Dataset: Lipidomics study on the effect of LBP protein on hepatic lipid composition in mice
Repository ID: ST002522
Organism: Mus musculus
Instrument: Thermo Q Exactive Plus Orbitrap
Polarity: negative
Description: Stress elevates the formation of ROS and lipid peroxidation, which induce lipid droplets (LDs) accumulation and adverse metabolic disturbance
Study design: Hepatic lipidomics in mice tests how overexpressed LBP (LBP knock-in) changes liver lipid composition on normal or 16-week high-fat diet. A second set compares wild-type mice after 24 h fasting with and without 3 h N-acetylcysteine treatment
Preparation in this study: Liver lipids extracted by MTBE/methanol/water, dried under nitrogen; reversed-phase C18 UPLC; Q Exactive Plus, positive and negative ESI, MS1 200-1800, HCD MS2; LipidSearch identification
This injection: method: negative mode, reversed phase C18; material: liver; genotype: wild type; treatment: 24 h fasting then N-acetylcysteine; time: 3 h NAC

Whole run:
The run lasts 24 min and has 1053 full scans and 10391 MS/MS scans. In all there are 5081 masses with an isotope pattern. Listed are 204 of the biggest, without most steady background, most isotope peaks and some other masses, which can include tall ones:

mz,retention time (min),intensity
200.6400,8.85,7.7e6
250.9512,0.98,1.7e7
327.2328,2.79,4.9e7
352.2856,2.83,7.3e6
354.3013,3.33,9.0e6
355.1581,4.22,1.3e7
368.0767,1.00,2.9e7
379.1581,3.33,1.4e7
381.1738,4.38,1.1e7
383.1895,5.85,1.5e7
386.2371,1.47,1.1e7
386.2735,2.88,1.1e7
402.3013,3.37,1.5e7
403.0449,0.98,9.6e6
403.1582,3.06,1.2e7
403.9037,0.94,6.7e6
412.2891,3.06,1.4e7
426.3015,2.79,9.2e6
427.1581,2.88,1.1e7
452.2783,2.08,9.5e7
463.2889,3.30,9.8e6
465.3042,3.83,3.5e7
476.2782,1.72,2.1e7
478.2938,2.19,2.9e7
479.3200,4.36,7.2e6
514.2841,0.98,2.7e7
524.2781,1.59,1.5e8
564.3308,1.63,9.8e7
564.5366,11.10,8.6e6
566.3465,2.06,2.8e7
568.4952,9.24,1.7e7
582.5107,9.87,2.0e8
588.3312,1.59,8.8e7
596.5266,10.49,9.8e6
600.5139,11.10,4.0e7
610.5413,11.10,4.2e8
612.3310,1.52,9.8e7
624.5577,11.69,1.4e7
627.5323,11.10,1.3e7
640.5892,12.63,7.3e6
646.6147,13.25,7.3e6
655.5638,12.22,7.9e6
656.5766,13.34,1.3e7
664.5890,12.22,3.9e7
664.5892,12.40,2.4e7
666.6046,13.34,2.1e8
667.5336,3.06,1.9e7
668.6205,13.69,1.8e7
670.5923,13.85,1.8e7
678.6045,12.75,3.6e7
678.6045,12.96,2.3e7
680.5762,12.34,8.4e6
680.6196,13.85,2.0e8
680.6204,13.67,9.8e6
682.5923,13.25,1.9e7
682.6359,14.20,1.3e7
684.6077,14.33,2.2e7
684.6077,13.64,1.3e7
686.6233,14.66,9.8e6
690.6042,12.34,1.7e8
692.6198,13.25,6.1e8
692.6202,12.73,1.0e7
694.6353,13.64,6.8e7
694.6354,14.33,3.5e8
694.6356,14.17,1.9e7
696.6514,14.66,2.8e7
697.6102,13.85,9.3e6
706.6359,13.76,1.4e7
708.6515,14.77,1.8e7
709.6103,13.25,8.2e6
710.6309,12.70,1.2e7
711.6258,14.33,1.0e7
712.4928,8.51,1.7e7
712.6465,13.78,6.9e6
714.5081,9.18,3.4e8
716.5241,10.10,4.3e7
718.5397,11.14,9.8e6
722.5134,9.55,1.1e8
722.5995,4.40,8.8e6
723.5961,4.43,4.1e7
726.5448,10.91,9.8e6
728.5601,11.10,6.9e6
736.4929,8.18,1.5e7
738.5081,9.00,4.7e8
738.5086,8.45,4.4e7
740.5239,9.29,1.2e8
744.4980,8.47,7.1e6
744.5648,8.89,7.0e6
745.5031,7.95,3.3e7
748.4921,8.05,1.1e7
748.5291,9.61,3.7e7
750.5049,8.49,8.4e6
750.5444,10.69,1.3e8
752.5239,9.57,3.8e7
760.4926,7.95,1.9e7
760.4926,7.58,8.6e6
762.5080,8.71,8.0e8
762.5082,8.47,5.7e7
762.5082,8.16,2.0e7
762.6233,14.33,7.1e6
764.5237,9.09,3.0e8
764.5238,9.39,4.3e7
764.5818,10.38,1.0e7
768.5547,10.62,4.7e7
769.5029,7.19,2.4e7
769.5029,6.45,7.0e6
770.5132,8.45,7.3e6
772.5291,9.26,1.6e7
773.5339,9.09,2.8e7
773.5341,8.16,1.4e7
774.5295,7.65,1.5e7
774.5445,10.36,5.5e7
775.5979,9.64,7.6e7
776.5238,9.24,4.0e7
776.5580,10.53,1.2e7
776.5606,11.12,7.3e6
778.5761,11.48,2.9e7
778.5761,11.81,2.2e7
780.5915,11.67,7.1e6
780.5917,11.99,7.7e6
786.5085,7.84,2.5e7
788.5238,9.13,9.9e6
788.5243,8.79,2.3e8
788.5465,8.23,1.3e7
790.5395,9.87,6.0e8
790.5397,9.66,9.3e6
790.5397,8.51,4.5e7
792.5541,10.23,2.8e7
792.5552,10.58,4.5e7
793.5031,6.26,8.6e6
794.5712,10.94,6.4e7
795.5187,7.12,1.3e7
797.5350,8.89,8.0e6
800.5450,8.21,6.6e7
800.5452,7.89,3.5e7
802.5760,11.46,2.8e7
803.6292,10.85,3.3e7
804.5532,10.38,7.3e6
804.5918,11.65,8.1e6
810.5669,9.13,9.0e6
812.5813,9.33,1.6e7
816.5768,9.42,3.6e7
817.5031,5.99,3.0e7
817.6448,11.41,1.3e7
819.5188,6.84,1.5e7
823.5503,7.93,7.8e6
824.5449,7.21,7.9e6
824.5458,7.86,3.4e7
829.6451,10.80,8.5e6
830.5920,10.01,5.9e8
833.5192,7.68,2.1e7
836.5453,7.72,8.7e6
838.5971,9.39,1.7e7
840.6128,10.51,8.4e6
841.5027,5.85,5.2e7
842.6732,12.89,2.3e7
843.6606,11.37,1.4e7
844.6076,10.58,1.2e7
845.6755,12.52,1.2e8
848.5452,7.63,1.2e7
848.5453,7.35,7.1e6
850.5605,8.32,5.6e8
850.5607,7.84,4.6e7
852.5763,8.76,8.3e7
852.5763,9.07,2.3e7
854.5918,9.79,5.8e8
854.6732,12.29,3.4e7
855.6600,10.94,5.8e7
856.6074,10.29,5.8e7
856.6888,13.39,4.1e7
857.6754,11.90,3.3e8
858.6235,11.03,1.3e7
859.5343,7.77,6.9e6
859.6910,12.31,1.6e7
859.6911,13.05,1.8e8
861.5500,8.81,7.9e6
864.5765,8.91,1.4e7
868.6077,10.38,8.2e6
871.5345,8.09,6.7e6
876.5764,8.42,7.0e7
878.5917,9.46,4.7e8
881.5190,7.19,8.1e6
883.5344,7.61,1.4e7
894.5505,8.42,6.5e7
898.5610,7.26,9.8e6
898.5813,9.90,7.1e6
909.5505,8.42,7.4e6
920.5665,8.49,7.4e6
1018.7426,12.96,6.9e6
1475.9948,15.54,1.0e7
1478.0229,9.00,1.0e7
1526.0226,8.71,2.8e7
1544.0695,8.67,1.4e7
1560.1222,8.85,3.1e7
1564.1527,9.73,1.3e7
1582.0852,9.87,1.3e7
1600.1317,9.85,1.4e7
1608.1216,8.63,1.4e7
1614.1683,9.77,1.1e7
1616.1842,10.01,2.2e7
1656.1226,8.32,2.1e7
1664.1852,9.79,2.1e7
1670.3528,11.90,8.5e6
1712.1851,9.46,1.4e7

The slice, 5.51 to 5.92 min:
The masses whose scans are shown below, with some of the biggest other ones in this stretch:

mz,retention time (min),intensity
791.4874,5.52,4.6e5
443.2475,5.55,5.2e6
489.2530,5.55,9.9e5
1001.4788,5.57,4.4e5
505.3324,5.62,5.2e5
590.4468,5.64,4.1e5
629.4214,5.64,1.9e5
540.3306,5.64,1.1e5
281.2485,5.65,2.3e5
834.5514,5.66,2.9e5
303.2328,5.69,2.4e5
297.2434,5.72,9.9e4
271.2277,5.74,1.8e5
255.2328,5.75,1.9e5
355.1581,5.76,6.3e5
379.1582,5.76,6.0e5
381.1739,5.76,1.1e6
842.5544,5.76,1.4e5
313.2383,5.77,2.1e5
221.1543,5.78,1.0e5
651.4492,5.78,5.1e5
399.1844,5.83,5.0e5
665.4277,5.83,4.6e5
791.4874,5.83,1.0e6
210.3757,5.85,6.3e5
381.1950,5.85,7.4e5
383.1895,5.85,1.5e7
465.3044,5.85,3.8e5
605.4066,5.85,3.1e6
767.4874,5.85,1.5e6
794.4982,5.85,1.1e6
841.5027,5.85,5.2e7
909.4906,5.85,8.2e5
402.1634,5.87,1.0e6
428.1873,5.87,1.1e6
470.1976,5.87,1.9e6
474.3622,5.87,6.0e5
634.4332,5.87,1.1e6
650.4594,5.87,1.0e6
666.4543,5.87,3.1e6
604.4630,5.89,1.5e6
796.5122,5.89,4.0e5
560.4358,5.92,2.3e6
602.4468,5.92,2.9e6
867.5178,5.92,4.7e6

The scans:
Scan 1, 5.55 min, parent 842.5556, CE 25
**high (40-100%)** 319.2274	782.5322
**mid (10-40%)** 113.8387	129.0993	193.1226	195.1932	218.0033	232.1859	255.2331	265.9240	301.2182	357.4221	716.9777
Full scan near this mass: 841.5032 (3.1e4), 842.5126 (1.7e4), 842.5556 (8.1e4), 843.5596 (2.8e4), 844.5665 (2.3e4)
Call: Precursor loses C2H4O2 to 782.5322. Likely the lipid PC 36:4;O (C44H80NO9P, [M+HCOO]-).

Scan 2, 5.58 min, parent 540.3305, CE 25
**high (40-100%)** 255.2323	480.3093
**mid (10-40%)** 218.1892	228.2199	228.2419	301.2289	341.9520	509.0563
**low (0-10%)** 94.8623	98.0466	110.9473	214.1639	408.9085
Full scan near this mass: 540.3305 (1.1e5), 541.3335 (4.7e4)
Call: lysophosphatidylcholine; LPC 16:0; C24H50NO7P; [M+HCOO]-.

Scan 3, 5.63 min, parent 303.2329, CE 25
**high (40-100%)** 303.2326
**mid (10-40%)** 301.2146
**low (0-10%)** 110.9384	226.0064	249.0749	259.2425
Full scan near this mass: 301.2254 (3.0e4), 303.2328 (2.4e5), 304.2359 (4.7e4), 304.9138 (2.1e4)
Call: Precursor loses CO2 to 259.2425. Ion formula C20H31O2-; adduct and structure open. May be an in-source fragment.

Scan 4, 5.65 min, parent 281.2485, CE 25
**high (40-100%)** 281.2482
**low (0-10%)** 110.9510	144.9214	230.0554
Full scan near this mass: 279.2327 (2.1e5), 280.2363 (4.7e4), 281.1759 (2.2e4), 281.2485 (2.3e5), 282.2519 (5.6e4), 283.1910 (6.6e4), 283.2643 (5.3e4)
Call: Tentative composition C18H33O2-. May be an in-source fragment.

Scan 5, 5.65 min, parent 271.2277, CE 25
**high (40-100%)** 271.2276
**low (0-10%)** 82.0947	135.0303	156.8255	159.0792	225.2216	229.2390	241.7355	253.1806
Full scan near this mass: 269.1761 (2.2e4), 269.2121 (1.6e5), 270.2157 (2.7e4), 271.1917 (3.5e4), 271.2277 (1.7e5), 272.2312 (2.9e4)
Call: Precursor loses CH2O2 to 225.2216. Tentative composition C16H31O3-.

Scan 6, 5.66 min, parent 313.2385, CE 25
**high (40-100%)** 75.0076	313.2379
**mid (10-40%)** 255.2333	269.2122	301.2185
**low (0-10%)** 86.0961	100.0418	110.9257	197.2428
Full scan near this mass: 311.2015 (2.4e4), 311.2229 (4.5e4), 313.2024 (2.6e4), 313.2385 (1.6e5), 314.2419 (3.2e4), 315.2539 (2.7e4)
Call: Likely formula C18H34O4 ([M-H]-, ion C18H33O4-).

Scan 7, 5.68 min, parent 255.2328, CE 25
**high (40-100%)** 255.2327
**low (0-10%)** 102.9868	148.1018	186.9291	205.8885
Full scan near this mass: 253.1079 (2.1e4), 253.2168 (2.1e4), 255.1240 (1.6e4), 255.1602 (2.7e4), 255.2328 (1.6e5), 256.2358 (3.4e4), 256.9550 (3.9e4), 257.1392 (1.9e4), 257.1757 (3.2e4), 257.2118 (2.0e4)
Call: Tentative composition C16H31O2-. May be an in-source fragment.

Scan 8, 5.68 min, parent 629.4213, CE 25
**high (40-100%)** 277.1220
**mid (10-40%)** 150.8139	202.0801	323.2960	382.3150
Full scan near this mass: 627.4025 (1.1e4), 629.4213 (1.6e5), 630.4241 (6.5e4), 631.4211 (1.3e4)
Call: Tentative composition C41H57O5-.

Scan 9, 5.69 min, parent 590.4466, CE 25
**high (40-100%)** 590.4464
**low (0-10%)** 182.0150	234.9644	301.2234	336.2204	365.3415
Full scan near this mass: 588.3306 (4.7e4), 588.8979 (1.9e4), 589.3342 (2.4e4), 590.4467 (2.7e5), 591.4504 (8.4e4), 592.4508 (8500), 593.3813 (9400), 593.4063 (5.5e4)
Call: Tentative composition C32H64NO6S-.

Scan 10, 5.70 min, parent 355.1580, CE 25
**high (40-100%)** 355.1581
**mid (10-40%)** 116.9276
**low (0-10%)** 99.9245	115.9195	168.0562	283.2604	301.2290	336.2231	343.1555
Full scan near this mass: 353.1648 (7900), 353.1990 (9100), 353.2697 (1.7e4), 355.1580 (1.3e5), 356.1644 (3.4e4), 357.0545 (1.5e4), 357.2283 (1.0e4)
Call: Reads as iron adduct ion (FeC17H31O4-).

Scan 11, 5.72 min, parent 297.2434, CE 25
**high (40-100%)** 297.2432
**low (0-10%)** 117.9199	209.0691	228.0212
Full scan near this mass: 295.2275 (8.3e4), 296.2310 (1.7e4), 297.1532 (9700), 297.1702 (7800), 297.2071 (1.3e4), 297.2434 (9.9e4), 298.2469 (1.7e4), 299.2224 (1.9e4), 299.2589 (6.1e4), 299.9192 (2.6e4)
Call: Tentative composition C18H33O3-.

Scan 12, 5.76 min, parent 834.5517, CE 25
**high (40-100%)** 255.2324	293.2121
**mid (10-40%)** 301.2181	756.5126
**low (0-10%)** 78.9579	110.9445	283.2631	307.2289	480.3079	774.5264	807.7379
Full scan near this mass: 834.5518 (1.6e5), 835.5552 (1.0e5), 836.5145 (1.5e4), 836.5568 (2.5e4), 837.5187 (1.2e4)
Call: Likely the lipid PC 34:2;O2 (C42H80NO10P, [M+HCOO]-).

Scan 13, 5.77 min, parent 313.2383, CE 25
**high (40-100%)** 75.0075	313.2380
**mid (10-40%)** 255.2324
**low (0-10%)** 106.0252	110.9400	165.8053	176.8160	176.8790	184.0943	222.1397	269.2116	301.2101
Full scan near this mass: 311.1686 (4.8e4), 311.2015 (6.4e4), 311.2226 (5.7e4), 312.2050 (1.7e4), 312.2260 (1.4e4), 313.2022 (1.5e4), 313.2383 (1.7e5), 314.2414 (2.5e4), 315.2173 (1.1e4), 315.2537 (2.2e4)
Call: Likely formula C18H34O4 ([M-H]-, ion C18H33O4-).

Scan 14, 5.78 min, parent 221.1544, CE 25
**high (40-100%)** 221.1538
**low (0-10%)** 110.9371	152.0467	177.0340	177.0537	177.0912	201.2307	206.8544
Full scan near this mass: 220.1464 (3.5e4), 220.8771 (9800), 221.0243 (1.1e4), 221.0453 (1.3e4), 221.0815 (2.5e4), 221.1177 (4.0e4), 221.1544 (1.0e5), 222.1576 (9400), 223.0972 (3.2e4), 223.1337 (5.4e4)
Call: Ion formula C14H21O2-; adduct and structure open. May be an in-source fragment.

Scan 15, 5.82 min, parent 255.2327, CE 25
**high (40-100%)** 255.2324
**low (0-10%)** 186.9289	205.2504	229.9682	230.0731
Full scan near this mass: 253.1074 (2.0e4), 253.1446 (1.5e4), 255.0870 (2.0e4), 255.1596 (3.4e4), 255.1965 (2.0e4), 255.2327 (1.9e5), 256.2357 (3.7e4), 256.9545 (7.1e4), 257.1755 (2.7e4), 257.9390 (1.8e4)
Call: Likely inorganic or metal-containing ion. This scan alone may not settle the call.

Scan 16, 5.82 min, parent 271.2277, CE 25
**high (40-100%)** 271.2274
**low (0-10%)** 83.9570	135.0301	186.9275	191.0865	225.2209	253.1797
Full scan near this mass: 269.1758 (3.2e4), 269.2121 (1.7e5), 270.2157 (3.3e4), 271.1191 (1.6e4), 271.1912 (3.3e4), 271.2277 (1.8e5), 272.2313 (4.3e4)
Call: Precursor loses CH2O2 to 225.2209. Ion formula C16H31O3-; adduct and structure open. This scan alone may not settle the call.

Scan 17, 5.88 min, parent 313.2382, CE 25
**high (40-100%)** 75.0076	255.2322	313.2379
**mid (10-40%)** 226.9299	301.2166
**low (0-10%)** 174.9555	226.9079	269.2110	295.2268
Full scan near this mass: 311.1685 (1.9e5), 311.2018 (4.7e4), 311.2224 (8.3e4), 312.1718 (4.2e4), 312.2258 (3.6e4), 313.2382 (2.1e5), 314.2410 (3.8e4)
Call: Likely formula C18H34O4 ([M-H]-, ion C18H33O4-).

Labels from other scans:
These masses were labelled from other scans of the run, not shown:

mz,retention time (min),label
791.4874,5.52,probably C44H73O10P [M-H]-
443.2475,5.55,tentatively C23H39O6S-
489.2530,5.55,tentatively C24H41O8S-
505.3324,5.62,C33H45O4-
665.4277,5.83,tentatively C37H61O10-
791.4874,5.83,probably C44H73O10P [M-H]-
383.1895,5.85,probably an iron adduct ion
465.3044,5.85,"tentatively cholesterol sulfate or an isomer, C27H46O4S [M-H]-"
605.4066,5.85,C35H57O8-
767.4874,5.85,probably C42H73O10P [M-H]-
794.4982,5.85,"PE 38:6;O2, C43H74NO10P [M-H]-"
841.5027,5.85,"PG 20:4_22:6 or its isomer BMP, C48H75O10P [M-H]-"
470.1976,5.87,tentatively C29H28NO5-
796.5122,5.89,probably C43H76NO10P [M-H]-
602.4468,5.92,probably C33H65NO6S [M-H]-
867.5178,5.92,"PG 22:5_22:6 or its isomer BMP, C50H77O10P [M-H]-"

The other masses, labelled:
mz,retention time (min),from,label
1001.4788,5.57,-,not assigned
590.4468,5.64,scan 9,tentatively C32H64NO6S-
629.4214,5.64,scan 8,tentatively C41H57O5-
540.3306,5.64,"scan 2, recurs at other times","LPC 16:0, C24H50NO7P [M+HCOO]- (perhaps background, or a peak's tail)"
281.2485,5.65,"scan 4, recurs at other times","tentatively C18H33O2- (perhaps background, or a peak's tail)"
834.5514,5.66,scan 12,"likely PC 34:2;O2, C42H80NO10P [M+HCOO]-"
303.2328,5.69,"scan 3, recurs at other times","probably C20H31O2- (perhaps background, or a peak's tail)"
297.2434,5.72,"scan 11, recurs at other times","tentatively C18H33O3- (perhaps background, or a peak's tail)"
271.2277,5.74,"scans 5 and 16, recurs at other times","tentatively C16H31O3- (perhaps background, or a peak's tail)"
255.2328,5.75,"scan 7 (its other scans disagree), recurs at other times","tentatively C16H31O2- (perhaps background, or a peak's tail)"
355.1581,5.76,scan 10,probably an iron adduct ion
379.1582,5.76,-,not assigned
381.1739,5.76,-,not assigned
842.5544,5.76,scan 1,"likely PC 36:4;O, C44H80NO9P [M+HCOO]-"
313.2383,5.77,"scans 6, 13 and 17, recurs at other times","probably C18H34O4 [M-H]- (perhaps background, or a peak's tail)"
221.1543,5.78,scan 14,probably C14H21O2-
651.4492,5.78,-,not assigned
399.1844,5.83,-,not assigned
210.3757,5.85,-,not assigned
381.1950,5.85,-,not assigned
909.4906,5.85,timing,probably [M-H+HCOONa]- of the molecule that gives 841.5027 (PG 20:4_22:6 or its isomer BMP)
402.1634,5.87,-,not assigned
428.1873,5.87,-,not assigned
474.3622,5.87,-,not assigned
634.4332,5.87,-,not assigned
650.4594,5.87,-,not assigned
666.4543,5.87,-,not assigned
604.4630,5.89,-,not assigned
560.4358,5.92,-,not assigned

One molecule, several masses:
- At 5.85 min, 2 masses probably come from one molecule, PG 20:4_22:6 or its isomer BMP (C48H75O10P): 841.5027 [M-H]- and 909.4906 [M-H+HCOONa]-.